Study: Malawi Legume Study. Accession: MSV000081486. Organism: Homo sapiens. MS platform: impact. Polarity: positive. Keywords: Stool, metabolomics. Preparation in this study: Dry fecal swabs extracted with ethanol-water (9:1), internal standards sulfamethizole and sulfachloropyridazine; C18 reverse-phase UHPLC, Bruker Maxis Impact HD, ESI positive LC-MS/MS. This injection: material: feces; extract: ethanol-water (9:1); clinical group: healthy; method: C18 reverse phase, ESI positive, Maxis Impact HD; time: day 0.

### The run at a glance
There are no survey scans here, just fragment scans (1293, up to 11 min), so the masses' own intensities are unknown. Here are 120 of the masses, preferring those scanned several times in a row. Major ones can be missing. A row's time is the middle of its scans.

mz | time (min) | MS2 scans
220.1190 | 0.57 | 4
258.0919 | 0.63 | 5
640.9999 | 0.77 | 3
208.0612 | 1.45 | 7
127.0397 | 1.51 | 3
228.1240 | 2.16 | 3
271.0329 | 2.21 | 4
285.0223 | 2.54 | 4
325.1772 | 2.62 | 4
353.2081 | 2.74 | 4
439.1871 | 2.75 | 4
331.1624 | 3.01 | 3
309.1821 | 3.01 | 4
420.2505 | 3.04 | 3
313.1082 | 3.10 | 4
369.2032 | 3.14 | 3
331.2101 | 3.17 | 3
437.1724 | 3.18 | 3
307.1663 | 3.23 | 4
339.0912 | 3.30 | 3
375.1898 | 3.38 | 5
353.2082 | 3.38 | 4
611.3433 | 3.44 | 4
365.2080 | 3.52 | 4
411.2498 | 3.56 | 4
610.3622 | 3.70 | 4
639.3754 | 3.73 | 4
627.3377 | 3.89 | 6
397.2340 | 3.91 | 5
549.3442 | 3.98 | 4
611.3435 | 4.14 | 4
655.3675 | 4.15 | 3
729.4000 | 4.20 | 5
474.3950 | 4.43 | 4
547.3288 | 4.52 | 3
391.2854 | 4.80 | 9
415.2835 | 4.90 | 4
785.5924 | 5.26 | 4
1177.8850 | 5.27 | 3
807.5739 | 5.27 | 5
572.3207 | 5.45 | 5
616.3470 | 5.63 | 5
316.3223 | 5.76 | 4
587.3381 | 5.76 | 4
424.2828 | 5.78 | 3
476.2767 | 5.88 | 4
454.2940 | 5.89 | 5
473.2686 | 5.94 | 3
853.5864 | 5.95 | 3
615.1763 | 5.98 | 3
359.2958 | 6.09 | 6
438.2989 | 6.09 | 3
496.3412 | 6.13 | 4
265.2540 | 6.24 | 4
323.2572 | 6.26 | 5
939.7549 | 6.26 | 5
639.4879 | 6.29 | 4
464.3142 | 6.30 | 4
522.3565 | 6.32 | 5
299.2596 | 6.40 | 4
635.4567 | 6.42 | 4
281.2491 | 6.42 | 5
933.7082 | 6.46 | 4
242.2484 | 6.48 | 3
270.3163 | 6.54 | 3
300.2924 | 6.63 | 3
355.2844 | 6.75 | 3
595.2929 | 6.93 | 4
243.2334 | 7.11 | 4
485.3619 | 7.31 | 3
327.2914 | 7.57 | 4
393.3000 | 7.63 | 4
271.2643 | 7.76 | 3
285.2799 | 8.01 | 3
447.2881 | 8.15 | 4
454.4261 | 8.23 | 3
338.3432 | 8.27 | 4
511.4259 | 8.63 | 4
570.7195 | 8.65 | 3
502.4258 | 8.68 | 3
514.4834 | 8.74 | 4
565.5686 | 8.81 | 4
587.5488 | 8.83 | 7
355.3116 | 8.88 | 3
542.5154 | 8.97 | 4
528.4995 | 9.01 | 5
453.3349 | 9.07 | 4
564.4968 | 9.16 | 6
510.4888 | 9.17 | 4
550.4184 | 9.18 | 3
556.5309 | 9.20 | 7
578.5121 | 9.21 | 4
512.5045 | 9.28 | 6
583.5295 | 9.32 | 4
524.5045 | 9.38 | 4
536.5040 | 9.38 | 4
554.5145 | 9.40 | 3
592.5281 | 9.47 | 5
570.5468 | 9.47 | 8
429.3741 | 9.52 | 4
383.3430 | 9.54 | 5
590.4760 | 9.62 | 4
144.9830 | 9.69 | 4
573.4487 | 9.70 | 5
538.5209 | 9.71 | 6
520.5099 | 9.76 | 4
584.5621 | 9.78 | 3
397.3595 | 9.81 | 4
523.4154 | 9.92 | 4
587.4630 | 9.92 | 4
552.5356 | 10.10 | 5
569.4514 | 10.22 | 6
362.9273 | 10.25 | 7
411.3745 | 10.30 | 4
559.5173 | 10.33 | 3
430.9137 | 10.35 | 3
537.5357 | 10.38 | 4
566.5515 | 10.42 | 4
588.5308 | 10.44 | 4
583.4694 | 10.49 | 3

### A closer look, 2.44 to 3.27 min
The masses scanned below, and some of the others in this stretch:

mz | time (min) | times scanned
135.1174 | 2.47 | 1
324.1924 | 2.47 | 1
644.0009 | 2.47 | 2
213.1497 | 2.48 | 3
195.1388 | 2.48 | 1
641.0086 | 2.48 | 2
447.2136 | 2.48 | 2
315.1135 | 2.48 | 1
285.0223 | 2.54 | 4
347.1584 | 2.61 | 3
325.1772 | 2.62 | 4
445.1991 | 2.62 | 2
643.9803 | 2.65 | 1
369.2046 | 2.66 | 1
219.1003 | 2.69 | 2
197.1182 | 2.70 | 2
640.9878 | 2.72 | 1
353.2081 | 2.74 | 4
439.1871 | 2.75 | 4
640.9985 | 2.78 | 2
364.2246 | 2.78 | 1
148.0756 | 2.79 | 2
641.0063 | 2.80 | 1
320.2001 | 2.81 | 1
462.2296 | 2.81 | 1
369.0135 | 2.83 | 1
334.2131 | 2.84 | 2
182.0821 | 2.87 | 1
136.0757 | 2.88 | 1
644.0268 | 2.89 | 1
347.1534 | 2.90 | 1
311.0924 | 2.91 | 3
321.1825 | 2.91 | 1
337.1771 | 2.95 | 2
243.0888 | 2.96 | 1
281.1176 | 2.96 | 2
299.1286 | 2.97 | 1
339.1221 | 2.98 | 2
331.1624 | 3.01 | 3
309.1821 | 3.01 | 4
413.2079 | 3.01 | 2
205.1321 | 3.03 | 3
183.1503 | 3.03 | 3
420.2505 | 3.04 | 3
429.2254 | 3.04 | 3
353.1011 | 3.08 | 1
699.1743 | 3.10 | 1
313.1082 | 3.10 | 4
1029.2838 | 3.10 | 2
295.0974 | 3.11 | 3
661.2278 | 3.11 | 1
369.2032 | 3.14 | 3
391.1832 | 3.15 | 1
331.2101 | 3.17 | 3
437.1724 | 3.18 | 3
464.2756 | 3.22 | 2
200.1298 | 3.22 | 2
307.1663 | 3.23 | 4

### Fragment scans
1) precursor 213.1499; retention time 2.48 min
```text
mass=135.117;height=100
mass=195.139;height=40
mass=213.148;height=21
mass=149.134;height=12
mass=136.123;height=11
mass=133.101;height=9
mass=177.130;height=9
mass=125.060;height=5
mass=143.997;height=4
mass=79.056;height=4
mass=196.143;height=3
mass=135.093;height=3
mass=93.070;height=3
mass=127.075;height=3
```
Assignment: C12H21O3+; most likely C12H20O3 as [M+H]+. No structure assigned.
Annotated peaks: 125.060 = C7H9O2+ loss of C5H12O; 133.101 = C10H13+; 135.117 = C10H15+ loss of C2H6O3; 149.134 = C11H17+ loss of CH2O2 + H2O; 195.139 = C12H19O2+ loss of H2O; 213.148 = C12H21O3+ (precursor)
Chance of each structure for C12H20O3 [M+H]+: 49% cucurbic acid, CCC=CCC1C(O)CCC1CC(=O)O; 4% CCC=CCC1CCC(O)C1CC(=O)O; 3% CCCCCC12OC(=O)CC1CCC2O; 44% other

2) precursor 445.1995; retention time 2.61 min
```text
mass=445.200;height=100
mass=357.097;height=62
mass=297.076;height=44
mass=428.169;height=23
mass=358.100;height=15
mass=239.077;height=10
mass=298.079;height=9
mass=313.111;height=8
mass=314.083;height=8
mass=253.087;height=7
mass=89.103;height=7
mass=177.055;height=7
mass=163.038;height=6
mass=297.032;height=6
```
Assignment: Best ion formula, uncertain: C26H30NaO5+. This ion alone may not settle the call.

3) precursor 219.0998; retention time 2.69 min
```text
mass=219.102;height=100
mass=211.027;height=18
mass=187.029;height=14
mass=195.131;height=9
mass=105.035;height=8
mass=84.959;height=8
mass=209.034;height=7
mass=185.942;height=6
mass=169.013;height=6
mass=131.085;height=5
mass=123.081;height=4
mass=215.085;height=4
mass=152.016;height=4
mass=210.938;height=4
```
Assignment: Best ion formula, uncertain: C13H15O3+. A better scan would help confirm this.

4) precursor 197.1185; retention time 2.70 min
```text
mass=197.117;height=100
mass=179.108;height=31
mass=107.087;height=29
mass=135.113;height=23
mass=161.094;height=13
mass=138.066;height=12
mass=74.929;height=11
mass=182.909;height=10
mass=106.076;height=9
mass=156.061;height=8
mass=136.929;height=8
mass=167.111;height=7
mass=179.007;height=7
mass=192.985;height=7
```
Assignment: [M+H]+ of C11H16O3; a weak lead is Loliolide, CC1(C)CC(O)CC2(C)OC(=O)C=C12 or something close to it.

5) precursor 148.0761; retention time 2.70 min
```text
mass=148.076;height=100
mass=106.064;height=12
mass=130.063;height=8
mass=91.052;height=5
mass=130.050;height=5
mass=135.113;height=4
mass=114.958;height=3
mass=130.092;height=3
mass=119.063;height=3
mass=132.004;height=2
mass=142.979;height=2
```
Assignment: Tentatively Indole-3-carbinol, OCc1c[nH]c2ccccc12 (C9H9NO, [M+H]+).

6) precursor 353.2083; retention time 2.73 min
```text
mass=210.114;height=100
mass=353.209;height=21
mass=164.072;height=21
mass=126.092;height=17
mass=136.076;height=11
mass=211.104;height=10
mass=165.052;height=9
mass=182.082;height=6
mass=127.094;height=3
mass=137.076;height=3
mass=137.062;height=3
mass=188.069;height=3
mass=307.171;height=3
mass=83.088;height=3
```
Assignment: Candidate ion formulas, none certain: C18H29N2O5+, score 0.26.

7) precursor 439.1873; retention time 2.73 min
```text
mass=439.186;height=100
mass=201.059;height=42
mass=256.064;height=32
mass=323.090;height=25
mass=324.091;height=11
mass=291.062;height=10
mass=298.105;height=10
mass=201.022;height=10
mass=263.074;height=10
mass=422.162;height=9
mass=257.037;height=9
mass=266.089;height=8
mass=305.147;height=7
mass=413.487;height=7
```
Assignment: The ion is C24H27N2O6+. A better scan would help confirm this.

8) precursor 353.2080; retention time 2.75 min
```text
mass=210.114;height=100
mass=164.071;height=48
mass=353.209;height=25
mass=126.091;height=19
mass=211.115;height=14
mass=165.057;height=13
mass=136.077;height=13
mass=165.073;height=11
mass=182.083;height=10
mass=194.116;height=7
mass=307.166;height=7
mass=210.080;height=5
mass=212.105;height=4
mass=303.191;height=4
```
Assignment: Candidate ion formulas, none certain: C18H29N2O5+, score 0.26. Low-mass fragments fit 136.077 C8H10NO+.

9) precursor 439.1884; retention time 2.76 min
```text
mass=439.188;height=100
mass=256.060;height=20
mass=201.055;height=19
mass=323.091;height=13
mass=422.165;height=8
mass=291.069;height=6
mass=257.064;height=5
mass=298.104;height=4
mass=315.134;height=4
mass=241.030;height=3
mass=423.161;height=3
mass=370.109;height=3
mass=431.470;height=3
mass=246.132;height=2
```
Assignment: The ion is C24H27N2O6+. A better scan would help confirm this.
Annotated peaks: 201.055 = C12H9O3+; 256.060 = C14H10NO4+ loss of C10H17NO2; 315.134 = C17H19N2O4+ loss of C7H8O2; 323.091 = C19H15O5+ loss of C5H12N2O; 439.188 = C24H27N2O6+ (precursor)

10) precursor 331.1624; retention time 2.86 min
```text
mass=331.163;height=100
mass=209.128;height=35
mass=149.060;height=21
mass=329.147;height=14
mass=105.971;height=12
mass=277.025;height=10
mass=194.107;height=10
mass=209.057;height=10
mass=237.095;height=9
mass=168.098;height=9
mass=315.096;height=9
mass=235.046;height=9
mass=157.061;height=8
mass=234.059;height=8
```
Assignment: Best ion formula, uncertain: C16H24N2NaO4+. This ion alone may not settle the call.

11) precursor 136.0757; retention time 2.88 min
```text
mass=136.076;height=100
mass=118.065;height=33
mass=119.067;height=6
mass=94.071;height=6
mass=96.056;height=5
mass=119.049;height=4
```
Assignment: The ion is C8H10NO+.
Annotated peaks: 118.065 = C8H8N+ loss of H2O; 119.049 = C8H7O+ loss of NH3; 136.076 = C8H10NO+ (precursor)

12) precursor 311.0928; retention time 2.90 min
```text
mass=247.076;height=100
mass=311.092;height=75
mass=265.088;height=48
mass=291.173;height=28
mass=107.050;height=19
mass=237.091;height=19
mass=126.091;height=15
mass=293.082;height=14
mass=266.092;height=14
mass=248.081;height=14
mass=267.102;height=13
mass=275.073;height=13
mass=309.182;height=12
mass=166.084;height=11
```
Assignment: C18H15O5+; most likely C18H14O5 as [M+H]+. No structure assigned.
Annotated peaks: 107.050 = C7H7O+; 237.091 = C16H13O2+ loss of C2H2O3; 247.076 = C17H11O2+ loss of CH2O2 + H2O; 265.088 = C17H13O3+ loss of CH2O2; 267.102 = C17H15O3+ loss of CO2; 275.073 = C18H11O3+ loss of 2 H2O; 293.082 = C18H13O4+ loss of H2O; 311.092 = C18H15O5+ (precursor)

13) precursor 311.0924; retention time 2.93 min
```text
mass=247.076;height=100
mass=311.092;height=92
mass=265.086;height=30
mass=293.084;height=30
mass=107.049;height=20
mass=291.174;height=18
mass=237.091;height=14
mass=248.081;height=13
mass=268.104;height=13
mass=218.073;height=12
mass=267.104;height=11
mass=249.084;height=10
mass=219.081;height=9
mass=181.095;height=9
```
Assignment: C18H15O5+; most likely C18H14O5 as [M+H]+. No structure assigned.
Annotated peaks: 107.049 = C7H7O+; 219.081 = C16H11O+ loss of C2H4O4; 237.091 = C16H13O2+ loss of C2H2O3; 247.076 = C17H11O2+ loss of CH2O2 + H2O; 265.086 = C17H13O3+ loss of CH2O2; 267.104 = C17H15O3+ loss of CO2; 311.092 = C18H15O5+ (precursor)

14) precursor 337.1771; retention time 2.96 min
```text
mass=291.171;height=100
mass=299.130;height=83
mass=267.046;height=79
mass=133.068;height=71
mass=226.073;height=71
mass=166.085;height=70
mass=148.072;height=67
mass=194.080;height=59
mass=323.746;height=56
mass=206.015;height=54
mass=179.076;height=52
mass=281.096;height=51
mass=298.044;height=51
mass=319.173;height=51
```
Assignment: Best ion formula, uncertain: C17H25N2O5+. A better scan would help confirm this.

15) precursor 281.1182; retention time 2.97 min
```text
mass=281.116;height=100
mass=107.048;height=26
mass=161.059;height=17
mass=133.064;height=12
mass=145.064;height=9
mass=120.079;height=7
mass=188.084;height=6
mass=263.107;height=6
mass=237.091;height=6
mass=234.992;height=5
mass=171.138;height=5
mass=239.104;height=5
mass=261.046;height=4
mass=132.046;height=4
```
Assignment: Precursor loses H2O to 263.107.

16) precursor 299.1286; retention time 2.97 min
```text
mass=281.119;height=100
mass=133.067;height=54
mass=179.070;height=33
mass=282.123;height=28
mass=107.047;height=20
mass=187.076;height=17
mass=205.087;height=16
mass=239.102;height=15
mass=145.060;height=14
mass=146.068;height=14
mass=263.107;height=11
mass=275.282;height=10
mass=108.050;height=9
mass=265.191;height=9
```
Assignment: [M+H]+ of C18H18O4; a weak lead is Enterolactone, O=C1OCC(Cc2cccc(O)c2)C1Cc1cccc(O)c1 or something close to it.
Annotated peaks: 179.070 = C10H11O3+ loss of C8H8O; 187.076 = C12H11O2+ loss of C6H8O2; 205.087 = C12H13O3+ loss of C6H6O; 263.107 = C18H15O2+ loss of 2 H2O; 281.119 = C18H17O3+ loss of H2O
Chance of each structure for C18H18O4 [M+H]+: 35% Enterolactone, O=C1OCC(Cc2cccc(O)c2)C1Cc1cccc(O)c1; 65% other

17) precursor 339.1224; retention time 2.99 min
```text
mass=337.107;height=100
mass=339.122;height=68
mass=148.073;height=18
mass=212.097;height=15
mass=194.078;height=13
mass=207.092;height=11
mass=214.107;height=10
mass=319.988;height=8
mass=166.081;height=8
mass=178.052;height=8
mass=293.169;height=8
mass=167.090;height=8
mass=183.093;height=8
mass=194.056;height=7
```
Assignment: Best ion formula, uncertain: C18H20NaO5+. This ion alone may not settle the call.

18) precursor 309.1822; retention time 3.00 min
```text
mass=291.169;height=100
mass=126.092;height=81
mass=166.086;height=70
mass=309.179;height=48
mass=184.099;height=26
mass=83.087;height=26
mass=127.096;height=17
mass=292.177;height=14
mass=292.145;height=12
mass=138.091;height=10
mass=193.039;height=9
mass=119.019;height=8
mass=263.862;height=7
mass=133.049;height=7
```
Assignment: Best ion formula, uncertain: C16H25N2O4+. A better scan would help confirm this.
Annotated peaks: 83.087 = C6H11+; 126.092 = C7H12NO+ loss of C9H13NO3; 133.049 = C5H9O4+ loss of C11H16N2; 138.091 = C8H12NO+ loss of C8H13NO3; 166.086 = C9H12NO2+ loss of C7H13NO2; 184.099 = C9H14NO3+ loss of C7H11NO; 291.169 = C16H23N2O3+ loss of H2O; 309.179 = C16H25N2O4+ (precursor)

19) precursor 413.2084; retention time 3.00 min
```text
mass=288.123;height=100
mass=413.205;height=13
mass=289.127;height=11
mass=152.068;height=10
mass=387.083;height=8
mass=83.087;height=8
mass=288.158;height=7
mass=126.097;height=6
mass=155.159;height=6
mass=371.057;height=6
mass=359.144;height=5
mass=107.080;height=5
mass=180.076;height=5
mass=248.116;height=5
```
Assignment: C23H29N2O5+; most likely C23H28N2O5 as [M+H]+. No structure assigned. A better scan would help confirm this.
Annotated peaks: 83.087 = C6H11+; 288.123 = C16H18NO4+ loss of C7H11NO; 413.205 = C23H29N2O5+ (precursor)

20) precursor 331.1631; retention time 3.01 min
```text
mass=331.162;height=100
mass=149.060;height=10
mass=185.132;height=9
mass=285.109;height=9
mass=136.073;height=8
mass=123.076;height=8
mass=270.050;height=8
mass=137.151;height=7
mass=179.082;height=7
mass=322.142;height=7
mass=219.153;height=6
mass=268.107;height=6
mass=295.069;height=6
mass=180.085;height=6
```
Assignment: The ion is C16H24N2NaO4+. This ion alone may not settle the call.

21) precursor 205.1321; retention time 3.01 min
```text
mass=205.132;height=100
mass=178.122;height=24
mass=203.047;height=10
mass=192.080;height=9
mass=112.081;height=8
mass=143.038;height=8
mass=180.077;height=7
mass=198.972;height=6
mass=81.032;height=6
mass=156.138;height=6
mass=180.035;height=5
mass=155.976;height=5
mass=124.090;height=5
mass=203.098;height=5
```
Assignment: The ion is C10H18N2NaO+. A better scan would help confirm this.

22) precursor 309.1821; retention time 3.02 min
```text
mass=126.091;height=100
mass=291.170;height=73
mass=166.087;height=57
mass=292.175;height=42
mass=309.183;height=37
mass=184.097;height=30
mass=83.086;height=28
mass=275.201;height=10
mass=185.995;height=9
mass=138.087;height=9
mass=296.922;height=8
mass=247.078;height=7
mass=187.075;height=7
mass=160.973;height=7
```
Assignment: The ion is C16H25N2O4+. A better scan would help confirm this.
Annotated peaks: 83.086 = C6H11+; 126.091 = C7H12NO+ loss of C9H13NO3; 166.087 = C9H12NO2+ loss of C7H13NO2; 184.097 = C9H14NO3+ loss of C7H11NO; 291.170 = C16H23N2O3+ loss of H2O; 309.183 = C16H25N2O4+ (precursor)

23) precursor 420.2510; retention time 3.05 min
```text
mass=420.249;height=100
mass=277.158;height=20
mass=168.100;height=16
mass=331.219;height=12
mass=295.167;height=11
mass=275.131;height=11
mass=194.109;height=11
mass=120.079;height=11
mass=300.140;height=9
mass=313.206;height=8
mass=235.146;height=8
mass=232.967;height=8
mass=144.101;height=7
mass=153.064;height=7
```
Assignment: No annotation.

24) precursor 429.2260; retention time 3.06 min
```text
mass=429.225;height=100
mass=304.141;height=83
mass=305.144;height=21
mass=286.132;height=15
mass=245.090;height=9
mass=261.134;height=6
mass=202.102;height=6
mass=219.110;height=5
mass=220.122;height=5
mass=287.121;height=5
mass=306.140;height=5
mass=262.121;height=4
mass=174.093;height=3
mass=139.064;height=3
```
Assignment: Best ion formula, uncertain: C21H29N6O4+.
Annotated peaks: 219.110 = C7H15N4O4+; 261.134 = C13H17N4O2+ loss of C8H12N2O2; 304.141 = C14H18N5O3+ loss of C7H11NO; 429.225 = C21H29N6O4+ (precursor)

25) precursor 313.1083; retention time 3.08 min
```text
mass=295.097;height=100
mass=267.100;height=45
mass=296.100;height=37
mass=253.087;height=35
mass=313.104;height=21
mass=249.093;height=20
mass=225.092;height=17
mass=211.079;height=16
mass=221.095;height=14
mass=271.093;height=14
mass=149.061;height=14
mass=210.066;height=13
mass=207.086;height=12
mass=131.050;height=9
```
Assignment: C18H17O5+; most likely C18H16O5 as [M+H]+. No structure assigned.
Annotated peaks: 131.050 = C9H7O+ loss of C9H10O4; 149.061 = C9H9O2+ loss of C9H8O3; 221.095 = C16H13O+ loss of C2H4O4; 225.092 = C15H13O2+ loss of C3H4O3; 249.093 = C17H13O2+ loss of CH2O2 + H2O; 253.087 = C16H13O3+ loss of C2H4O2; 267.100 = C17H15O3+ loss of CH2O2; 295.097 = C18H15O4+ loss of H2O

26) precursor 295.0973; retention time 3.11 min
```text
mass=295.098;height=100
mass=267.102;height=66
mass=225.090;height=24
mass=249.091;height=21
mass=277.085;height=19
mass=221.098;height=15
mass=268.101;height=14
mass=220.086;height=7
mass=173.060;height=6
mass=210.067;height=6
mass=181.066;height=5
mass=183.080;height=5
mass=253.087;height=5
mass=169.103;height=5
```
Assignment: Elutes with scan 25, and the two masses fit one molecule, C18H16O5, as [M+H]+ there and [M+H-H2O]+ here. So this ion is probably C18H15O4+.
Annotated peaks: 173.060 = C11H9O2+ loss of C7H6O2; 181.066 = C13H9O+ loss of C5H6O3; 183.080 = C13H11O+ loss of C5H4O3; 221.098 = C16H13O+ loss of C2H2O3; 225.090 = C15H13O2+ loss of C3H2O2; 249.091 = C17H13O2+ loss of CH2O2; 253.087 = C16H13O3+ loss of C2H2O; 267.102 = C17H15O3+ loss of CO; 277.085 = C18H13O3+ loss of H2O; 295.098 = C18H15O4+ (precursor)

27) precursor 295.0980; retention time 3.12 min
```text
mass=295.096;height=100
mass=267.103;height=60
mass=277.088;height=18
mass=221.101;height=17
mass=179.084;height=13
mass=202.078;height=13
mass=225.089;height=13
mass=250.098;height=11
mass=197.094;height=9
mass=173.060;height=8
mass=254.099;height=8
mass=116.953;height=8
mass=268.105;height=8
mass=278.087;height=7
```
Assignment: Elutes with scan 25, and together they fit one molecule, C18H16O5, as [M+H]+ there and [M+H-H2O]+ here. So this ion is probably C18H15O4+.
Annotated peaks: 173.060 = C11H9O2+ loss of C7H6O2; 267.103 = C17H15O3+ loss of CO; 277.088 = C18H13O3+ loss of H2O; 295.096 = C18H15O4+ (precursor)

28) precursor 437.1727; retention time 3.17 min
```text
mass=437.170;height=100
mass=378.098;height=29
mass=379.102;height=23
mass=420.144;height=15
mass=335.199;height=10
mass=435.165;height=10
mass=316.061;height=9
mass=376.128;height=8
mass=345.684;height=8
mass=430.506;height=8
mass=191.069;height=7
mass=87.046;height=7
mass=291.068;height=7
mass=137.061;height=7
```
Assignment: Best ion formula, uncertain: C24H25N2O6+. A better scan would help confirm this.

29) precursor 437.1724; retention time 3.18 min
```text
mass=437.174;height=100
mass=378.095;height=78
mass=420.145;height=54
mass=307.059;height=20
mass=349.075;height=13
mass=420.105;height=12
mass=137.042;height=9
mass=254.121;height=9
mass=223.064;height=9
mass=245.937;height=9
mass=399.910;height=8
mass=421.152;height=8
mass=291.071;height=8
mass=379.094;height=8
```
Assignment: Best ion formula, uncertain: C24H25N2O6+. A better scan would help confirm this.

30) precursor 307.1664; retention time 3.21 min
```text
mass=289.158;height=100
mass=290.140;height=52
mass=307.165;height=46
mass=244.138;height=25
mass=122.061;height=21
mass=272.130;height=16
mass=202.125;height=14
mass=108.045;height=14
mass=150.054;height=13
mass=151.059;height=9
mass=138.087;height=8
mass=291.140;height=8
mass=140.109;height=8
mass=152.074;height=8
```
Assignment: C16H23N2O4+; most likely C16H22N2O4 as [M+H]+. No structure assigned.
Annotated peaks: 108.045 = C6H6NO+ loss of C10H17NO3; 122.061 = C7H8NO+ loss of C9H15NO3; 140.109 = C8H14NO+ loss of C8H9NO3; 150.054 = C8H8NO2+ loss of C8H15NO2; 272.130 = C16H18NO3+ loss of H2O + NH3; 289.158 = C16H21N2O3+ loss of H2O; 290.140 = C16H20NO4+ loss of NH3; 307.165 = C16H23N2O4+ (precursor)

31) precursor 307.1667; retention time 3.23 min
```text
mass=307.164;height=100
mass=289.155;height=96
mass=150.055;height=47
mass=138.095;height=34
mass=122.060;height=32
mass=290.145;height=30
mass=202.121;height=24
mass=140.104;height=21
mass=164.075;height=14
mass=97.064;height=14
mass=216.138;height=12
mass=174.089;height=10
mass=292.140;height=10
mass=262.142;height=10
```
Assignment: Best ion formula, uncertain: C16H23N2O4+.
Annotated peaks: 97.064 = C6H9O+; 122.060 = C7H8NO+ loss of C9H15NO3; 150.055 = C8H8NO2+ loss of C8H15NO2; 216.138 = C14H18NO+ loss of C2H5NO3; 289.155 = C16H21N2O3+ loss of H2O; 307.164 = C16H23N2O4+ (precursor)

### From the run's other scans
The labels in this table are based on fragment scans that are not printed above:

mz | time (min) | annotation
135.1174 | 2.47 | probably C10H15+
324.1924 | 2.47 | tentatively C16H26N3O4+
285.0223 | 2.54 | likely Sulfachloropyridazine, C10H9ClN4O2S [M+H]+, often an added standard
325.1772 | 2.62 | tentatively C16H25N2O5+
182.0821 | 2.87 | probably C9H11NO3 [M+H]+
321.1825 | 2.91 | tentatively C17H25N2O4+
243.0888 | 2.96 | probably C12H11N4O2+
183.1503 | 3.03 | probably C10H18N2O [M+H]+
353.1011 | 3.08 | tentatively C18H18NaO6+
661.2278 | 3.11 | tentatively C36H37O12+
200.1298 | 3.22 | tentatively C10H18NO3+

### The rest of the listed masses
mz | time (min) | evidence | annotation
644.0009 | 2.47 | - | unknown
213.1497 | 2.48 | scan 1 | probably C12H20O3 [M+H]+
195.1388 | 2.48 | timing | probably [M+H-H2O]+ of the molecule that gives 213.1497 (C12H20O3)
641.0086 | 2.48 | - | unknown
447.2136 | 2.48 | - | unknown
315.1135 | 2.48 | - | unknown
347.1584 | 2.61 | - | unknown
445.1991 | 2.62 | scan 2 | tentatively C26H30NaO5+
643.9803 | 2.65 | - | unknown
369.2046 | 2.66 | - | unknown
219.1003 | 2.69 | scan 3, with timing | tentatively C13H15O3+, though it may just be [M+Na]+ of the molecule that gives 197.1182 (tentatively Loliolide or an isomer)
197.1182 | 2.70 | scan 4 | tentatively Loliolide or an isomer, C11H16O3 [M+H]+
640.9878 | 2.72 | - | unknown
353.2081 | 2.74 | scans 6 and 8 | unknown
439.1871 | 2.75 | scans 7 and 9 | probably C24H27N2O6+
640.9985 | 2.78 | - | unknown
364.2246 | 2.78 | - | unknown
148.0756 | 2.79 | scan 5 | tentatively Indole-3-carbinol, C9H9NO [M+H]+
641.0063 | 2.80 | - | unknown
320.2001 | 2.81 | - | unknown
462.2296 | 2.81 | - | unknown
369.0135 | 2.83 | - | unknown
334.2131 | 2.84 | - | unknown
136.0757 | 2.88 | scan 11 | C8H10NO+
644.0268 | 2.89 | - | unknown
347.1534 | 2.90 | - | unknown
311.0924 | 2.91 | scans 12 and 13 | probably C18H14O5 [M+H]+
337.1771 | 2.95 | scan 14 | tentatively C17H25N2O5+
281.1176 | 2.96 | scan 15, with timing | probably [M+H-H2O]+ of the molecule that gives 299.1286 (tentatively Enterolactone or an isomer)
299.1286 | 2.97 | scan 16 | tentatively Enterolactone or an isomer, C18H18O4 [M+H]+
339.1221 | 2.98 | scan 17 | tentatively C18H20NaO5+
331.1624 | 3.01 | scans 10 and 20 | tentatively C16H24N2NaO4+
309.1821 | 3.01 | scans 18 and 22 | tentatively C16H25N2O4+
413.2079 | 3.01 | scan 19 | probably C23H28N2O5 [M+H]+
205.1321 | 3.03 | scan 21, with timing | probably [M+Na]+ of the molecule that gives 183.1503 (C10H18N2O)
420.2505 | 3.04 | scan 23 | unknown
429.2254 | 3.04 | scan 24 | tentatively C21H29N6O4+
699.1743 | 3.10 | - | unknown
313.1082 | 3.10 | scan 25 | probably C18H16O5 [M+H]+
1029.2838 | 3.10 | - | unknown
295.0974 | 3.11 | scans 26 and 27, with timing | probably [M+H-H2O]+ of the molecule that gives 313.1082 (C18H16O5)
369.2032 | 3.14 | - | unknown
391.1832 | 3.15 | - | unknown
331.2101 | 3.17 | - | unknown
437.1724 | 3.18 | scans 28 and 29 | tentatively C24H25N2O6+
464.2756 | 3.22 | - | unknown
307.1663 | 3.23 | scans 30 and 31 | probably C16H22N2O4 [M+H]+

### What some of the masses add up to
- At 2.48 min, 2 masses probably come from one molecule, C12H20O3: 213.1497 [M+H]+ and 195.1388 [M+H-H2O]+.
- At 2.97 min, 2 masses probably come from one molecule, tentatively Enterolactone or an isomer (C18H18O4): 299.1286 [M+H]+ and 281.1176 [M+H-H2O]+.
- At 3.03 min, 2 masses probably come from one molecule, C10H18N2O: 183.1503 [M+H]+ and 205.1321 [M+Na]+.
- At 3.10 min, 2 masses probably come from one molecule, C18H16O5: 313.1082 [M+H]+ and 295.0974 [M+H-H2O]+.